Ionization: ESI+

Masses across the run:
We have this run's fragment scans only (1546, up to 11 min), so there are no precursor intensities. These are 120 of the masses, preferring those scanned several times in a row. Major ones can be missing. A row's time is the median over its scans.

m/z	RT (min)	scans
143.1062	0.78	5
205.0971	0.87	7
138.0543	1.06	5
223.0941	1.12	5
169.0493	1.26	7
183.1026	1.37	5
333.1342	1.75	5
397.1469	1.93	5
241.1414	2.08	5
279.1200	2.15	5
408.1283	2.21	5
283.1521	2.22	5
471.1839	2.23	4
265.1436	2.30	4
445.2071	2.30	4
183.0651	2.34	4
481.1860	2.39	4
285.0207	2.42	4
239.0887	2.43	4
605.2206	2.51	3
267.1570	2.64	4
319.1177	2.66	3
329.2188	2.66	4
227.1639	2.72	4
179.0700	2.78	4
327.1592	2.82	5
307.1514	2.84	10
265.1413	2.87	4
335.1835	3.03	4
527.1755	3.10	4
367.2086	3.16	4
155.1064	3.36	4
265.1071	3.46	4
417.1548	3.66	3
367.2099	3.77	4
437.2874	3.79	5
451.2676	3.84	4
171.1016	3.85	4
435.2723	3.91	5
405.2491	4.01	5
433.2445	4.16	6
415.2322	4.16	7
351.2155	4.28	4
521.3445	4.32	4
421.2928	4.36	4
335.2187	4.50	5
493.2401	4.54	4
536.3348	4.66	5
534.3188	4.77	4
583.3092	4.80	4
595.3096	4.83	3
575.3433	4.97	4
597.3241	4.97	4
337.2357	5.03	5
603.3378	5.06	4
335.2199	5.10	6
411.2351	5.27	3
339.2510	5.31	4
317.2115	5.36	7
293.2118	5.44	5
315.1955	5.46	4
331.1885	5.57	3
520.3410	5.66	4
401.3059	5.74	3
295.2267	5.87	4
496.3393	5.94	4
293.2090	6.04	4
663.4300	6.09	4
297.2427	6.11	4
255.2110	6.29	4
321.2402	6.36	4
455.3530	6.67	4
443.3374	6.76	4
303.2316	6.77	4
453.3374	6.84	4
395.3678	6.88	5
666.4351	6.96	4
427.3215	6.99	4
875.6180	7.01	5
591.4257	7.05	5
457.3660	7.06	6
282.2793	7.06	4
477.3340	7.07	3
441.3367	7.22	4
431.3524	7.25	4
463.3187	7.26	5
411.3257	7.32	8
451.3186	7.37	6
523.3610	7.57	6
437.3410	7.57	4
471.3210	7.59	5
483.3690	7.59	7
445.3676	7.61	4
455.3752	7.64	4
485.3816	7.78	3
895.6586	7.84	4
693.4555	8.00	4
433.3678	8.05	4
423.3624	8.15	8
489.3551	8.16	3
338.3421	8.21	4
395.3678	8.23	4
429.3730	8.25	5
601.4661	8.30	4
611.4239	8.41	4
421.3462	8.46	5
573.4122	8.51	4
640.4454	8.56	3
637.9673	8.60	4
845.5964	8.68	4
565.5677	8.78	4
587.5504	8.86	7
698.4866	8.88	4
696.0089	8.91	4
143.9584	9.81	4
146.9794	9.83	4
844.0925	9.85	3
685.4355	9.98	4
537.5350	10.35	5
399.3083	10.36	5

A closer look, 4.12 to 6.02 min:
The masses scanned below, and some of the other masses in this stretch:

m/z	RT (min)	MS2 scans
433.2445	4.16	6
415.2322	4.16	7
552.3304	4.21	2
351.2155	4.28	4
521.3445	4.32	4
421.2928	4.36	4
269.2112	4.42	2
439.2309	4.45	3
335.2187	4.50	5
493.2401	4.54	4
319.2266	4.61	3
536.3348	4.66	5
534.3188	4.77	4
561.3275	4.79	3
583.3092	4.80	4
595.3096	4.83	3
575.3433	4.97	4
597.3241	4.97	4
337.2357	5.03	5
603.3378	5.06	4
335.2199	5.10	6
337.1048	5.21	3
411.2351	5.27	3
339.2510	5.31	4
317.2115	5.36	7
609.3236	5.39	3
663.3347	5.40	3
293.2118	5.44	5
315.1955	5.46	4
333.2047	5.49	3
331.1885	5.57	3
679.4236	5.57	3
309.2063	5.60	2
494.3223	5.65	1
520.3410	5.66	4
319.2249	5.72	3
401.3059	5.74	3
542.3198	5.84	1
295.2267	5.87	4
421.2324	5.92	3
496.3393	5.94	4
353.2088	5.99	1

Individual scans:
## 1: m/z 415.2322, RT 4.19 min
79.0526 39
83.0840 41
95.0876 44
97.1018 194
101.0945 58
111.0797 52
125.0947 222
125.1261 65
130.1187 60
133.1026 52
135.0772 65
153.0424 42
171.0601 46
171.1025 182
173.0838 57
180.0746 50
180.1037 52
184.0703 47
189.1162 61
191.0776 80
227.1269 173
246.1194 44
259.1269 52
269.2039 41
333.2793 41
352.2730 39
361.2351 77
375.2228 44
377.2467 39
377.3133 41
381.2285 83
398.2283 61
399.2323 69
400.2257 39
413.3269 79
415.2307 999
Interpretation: Best ion formula, uncertain: C21H35O8+. This scan alone may not settle the call.

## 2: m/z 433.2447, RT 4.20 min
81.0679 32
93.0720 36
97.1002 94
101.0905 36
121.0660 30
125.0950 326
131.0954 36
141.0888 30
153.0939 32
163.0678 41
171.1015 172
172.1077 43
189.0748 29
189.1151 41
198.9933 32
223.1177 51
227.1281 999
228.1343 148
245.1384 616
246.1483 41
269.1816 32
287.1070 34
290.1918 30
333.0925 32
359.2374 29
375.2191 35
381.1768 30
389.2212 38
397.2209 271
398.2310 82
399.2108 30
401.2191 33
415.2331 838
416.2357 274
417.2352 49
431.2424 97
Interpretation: Best ion formula, uncertain: C21H37O9+.
Assigned peaks: m/z 415.2331 C21H35O8+ (loss of H2O); m/z 397.2209 C21H33O7+ (loss of 2 H2O); m/z 245.1384 C12H21O5+; m/z 227.1281 C12H19O4+; m/z 223.1177 C9H19O6+; m/z 171.1015 C9H15O3+; m/z 125.0950 C8H13O+; m/z 97.1002 C7H13+

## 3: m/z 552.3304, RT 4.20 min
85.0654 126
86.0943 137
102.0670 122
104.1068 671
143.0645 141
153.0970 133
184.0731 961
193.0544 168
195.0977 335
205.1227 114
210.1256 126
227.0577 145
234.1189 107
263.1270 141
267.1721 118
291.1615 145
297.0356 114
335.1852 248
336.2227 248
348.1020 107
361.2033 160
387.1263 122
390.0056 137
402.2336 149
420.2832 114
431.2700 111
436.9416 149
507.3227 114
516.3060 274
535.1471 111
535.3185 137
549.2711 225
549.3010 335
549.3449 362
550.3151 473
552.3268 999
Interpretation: Best ion formula, uncertain: C26H51NO9P+.

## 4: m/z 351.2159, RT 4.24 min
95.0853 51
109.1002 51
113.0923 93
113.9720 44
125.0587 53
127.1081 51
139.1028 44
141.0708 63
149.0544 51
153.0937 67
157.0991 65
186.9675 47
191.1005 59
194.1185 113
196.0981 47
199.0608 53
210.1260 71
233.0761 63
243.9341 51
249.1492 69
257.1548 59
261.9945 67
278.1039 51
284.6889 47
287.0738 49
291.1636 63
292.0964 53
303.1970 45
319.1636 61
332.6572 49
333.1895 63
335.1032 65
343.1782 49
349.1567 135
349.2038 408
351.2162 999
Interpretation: Best ion formula, uncertain: C20H31O5+.

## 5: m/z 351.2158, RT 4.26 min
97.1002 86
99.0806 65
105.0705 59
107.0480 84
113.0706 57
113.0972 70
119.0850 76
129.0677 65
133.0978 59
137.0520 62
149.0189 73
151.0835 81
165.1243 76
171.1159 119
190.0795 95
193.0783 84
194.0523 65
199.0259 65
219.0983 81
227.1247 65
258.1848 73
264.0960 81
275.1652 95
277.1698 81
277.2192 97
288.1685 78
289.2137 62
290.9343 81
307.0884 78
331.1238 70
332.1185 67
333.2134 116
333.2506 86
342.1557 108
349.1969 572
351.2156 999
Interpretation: Best ion formula, uncertain: C20H31O5+.

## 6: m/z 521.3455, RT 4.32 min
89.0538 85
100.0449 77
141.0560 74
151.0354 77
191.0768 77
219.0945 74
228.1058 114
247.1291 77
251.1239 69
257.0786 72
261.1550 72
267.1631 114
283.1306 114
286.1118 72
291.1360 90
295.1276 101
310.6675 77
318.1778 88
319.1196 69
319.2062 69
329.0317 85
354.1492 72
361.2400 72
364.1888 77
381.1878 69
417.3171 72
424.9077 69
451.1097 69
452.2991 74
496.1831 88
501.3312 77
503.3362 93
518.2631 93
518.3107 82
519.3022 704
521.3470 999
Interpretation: Best ion formula, uncertain: C30H49O7+. This scan alone may not settle the call.

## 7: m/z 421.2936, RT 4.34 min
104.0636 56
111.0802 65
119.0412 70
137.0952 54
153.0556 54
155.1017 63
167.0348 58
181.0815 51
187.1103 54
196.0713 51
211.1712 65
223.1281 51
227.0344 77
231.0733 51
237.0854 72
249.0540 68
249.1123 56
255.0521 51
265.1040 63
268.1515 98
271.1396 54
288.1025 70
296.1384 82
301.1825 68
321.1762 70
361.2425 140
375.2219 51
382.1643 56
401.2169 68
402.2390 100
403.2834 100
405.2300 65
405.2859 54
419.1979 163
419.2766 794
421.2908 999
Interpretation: Precursor loses H2O to 403.2834. By mass alone: 111.0802 C7H11O+. Tentative formulas, best first: C25H41O5+, score 0.41. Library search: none.

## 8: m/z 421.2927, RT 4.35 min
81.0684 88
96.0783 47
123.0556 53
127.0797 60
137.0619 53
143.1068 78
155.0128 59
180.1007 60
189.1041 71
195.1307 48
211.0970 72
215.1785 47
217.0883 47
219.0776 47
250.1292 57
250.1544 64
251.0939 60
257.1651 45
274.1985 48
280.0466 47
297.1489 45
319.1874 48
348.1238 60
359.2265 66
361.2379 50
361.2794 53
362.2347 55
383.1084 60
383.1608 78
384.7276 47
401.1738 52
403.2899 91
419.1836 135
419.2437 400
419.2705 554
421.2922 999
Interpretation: Best ion formula, uncertain: C25H41O5+. This scan alone may not settle the call.

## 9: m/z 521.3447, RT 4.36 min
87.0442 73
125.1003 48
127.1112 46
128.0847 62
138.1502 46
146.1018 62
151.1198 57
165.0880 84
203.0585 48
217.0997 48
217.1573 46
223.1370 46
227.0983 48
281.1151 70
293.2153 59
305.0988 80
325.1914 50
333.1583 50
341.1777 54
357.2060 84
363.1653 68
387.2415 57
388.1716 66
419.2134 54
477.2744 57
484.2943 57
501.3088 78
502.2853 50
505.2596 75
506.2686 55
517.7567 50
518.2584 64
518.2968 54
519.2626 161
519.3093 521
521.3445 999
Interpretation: Best ion formula, uncertain: C30H49O7+. This scan alone may not settle the call.

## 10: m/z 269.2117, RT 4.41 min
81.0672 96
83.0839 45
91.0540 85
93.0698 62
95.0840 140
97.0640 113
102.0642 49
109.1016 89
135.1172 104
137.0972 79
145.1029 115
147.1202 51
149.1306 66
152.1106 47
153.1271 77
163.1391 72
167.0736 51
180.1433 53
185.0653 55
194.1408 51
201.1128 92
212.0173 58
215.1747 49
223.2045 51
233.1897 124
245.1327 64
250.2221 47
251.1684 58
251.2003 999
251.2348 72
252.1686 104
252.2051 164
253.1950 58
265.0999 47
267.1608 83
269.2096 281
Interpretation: Ion formula C16H29O3+; adduct and structure open.
Assigned peaks: m/z 269.2096 C16H29O3+ (precursor); m/z 251.2003 C16H27O2+ (loss of H2O); m/z 233.1897 C16H25O+ (loss of 2 H2O); m/z 223.2045 C15H27O+ (loss of CH2O2); m/z 153.1271 C10H17O+; m/z 135.1172 C10H15+; m/z 109.1016 C8H13+; m/z 97.0640 C6H9O+; m/z 93.0698 C7H9+; m/z 91.0540 C7H7+
Structure candidates for C16H28O3 [M+H]+, most likely first: 0.07 2-heptyl-6-hydroxy-2,3,6,7,8,9-hexahydrooxecin-10-one, CCCCCCCC1CC=CC(O)CCCC(=O)O1; 0.04 Pseudopyronine A, CCCCCCC1=C(O)CC(CCCCC)OC1=O; 0.89 not listed

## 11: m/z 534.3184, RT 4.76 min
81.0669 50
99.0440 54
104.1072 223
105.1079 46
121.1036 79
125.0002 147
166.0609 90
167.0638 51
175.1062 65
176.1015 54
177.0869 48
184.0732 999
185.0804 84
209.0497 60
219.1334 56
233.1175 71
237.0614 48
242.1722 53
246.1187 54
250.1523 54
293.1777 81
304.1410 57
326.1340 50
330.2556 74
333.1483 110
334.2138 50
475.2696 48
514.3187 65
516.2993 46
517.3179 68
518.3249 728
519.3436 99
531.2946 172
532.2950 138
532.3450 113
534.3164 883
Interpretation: Ion formula C26H49NO8P+; adduct and structure open.
Assigned peaks: m/z 534.3164 C26H49NO8P+ (precursor); m/z 334.2138 C16H33NO4P+; m/z 233.1175 C14H17O3+; m/z 185.0804 C9H13O4+; m/z 184.0732 C5H15NO4P+; m/z 125.0002 C2H6O4P+; m/z 104.1072 C5H14NO+; m/z 99.0440 C5H7O2+

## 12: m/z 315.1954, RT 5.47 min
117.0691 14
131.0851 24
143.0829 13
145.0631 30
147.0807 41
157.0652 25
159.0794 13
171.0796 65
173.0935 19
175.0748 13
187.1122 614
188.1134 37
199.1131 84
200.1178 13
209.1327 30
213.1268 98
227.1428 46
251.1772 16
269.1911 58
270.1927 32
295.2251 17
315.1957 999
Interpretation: 1,4a-dimethyl-9-oxo-7-propan-2-yl-3,4,10,10a-tetrahydro-2H-phenanthrene-1-carboxylic acid, C20H26O3, [M+H]+, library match (level 2). SMILES C1CCC(C)(C(=O)O)C2CC(=O)c3cc(C(C)C)ccc3C12C.
Assigned peaks: m/z 315.1957 C20H27O3+ (precursor); m/z 227.1428 C16H19O+ (loss of C4H8O2); m/z 213.1268 C15H17O+; m/z 209.1327 C16H17+; m/z 187.1122 C13H15O+; m/z 171.0796 C12H11O+; m/z 157.0652 C11H9O+; m/z 147.0807 C10H11O+; m/z 131.0851 C10H11+; m/z 117.0691 C9H9+

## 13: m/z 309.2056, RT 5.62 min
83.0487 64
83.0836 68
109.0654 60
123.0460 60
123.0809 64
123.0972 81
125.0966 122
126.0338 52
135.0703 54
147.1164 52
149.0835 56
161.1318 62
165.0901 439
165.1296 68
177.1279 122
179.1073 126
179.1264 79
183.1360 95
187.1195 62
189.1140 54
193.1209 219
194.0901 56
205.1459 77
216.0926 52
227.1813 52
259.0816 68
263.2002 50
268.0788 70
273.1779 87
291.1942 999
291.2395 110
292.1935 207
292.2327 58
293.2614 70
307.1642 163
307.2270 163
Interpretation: Ion formula C18H29O4+; adduct and structure open.
Assigned peaks: m/z 291.1942 C18H27O3+ (loss of H2O); m/z 263.2002 C17H27O2+ (loss of CH2O2); m/z 179.1073 C11H15O2+; m/z 177.1279 C12H17O+; m/z 165.0901 C10H13O2+; m/z 161.1318 C12H17+; m/z 147.1164 C11H15+; m/z 125.0966 C8H13O+; m/z 123.0809 C8H11O+; m/z 109.0654 C7H9O+; m/z 83.0487 C5H7O+

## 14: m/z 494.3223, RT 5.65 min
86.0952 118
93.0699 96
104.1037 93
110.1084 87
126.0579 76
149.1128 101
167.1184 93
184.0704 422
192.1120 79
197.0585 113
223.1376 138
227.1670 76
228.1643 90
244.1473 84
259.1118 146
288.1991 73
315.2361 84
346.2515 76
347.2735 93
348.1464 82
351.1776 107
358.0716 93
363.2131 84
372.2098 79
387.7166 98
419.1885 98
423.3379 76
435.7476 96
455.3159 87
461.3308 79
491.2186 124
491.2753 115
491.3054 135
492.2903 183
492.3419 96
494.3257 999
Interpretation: By mass alone: 167.1184 C9H15N2O+, 93.0699 C7H9+. Formula: undetermined. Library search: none.

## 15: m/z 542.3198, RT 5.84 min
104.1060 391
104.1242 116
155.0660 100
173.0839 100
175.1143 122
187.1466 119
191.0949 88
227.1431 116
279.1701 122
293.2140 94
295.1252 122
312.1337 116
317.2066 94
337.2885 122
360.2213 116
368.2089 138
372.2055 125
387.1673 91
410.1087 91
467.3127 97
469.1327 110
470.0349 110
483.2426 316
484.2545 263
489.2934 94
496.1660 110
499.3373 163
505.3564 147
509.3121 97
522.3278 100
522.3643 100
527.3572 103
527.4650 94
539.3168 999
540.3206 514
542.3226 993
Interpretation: Best ion formula, uncertain: C26H50NNaO7P+. This ion alone may not settle the call.

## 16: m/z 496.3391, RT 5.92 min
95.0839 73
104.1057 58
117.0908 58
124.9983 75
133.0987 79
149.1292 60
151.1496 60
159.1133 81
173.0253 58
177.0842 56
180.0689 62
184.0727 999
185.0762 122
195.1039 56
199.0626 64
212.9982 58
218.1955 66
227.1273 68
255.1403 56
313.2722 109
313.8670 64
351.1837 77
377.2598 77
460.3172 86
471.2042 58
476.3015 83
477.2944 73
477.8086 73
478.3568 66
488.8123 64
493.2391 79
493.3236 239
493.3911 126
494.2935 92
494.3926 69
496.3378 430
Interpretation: Level 3: LPC 16:0 | C24H50NO7P | [M+H]+.
Assigned peaks: m/z 496.3378 C24H51NO7P+ (precursor); m/z 460.3172 C24H47NO5P+ (loss of 2 H2O); m/z 313.2722 C19H37O3+; m/z 227.1273 C12H19O4+; m/z 184.0727 C5H15NO4P+; m/z 117.0908 C6H13O2+

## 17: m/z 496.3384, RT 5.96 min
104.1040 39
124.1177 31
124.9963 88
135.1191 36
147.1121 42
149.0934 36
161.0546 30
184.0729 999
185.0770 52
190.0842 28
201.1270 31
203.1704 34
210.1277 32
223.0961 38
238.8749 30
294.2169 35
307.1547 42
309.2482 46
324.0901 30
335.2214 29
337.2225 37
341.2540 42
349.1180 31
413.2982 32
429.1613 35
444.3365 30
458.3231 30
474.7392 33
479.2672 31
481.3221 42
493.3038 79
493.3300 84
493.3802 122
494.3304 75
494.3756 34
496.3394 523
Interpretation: Ion formula C24H51NO7P+; adduct and structure open. Likely class: Glycerophospholipids.
Assigned peaks: m/z 496.3394 C24H51NO7P+ (precursor); m/z 184.0729 C5H15NO4P+

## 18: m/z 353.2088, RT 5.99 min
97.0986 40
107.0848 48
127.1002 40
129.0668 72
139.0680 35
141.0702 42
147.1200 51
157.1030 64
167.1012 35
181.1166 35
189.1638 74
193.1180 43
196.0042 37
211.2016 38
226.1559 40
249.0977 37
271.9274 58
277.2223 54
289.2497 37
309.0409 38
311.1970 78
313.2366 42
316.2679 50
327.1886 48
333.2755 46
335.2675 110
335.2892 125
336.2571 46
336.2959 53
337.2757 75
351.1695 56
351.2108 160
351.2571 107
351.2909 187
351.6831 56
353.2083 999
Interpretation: Precursor loses C2H2O to 311.1970. By mass alone: 141.0702 C11H9+, 107.0848 C8H11+. Formula: undetermined. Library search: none.

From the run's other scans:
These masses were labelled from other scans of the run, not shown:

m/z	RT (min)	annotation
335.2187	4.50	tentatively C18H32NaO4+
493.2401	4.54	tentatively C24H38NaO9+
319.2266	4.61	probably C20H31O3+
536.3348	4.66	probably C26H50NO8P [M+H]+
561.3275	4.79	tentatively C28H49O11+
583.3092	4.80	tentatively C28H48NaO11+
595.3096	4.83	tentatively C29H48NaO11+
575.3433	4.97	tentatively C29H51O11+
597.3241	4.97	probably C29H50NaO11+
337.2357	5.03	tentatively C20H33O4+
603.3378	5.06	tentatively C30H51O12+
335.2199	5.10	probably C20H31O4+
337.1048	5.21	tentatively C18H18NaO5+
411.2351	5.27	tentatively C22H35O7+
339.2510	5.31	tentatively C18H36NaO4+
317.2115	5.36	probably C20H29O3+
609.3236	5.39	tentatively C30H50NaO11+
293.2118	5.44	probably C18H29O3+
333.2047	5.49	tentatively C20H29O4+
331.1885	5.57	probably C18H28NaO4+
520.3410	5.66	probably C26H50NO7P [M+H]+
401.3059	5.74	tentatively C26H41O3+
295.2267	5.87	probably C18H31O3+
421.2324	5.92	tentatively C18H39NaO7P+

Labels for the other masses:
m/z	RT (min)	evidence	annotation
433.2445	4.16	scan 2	tentatively C21H37O9+
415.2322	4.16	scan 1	tentatively C21H35O8+
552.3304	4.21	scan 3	tentatively C26H51NO9P+
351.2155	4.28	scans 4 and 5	tentatively C20H31O5+
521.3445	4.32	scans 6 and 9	tentatively C30H49O7+
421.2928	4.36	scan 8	tentatively C25H41O5+
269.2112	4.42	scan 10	C16H29O3+
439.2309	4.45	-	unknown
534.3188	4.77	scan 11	C26H49NO8P+
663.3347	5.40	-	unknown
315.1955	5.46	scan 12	putatively 1,4a-dimethyl-9-oxo-7-propan-2-yl-3,4,10,10a-tetrahydro-2H-phenanthrene-1-carboxylic acid, C20H26O3 [M+H]+
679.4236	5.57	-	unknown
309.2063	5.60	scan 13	C18H29O4+
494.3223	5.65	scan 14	unknown
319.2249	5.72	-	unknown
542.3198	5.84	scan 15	tentatively C26H50NNaO7P+
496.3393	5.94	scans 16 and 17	LPC 16:0, C24H50NO7P [M+H]+
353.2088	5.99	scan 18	unknown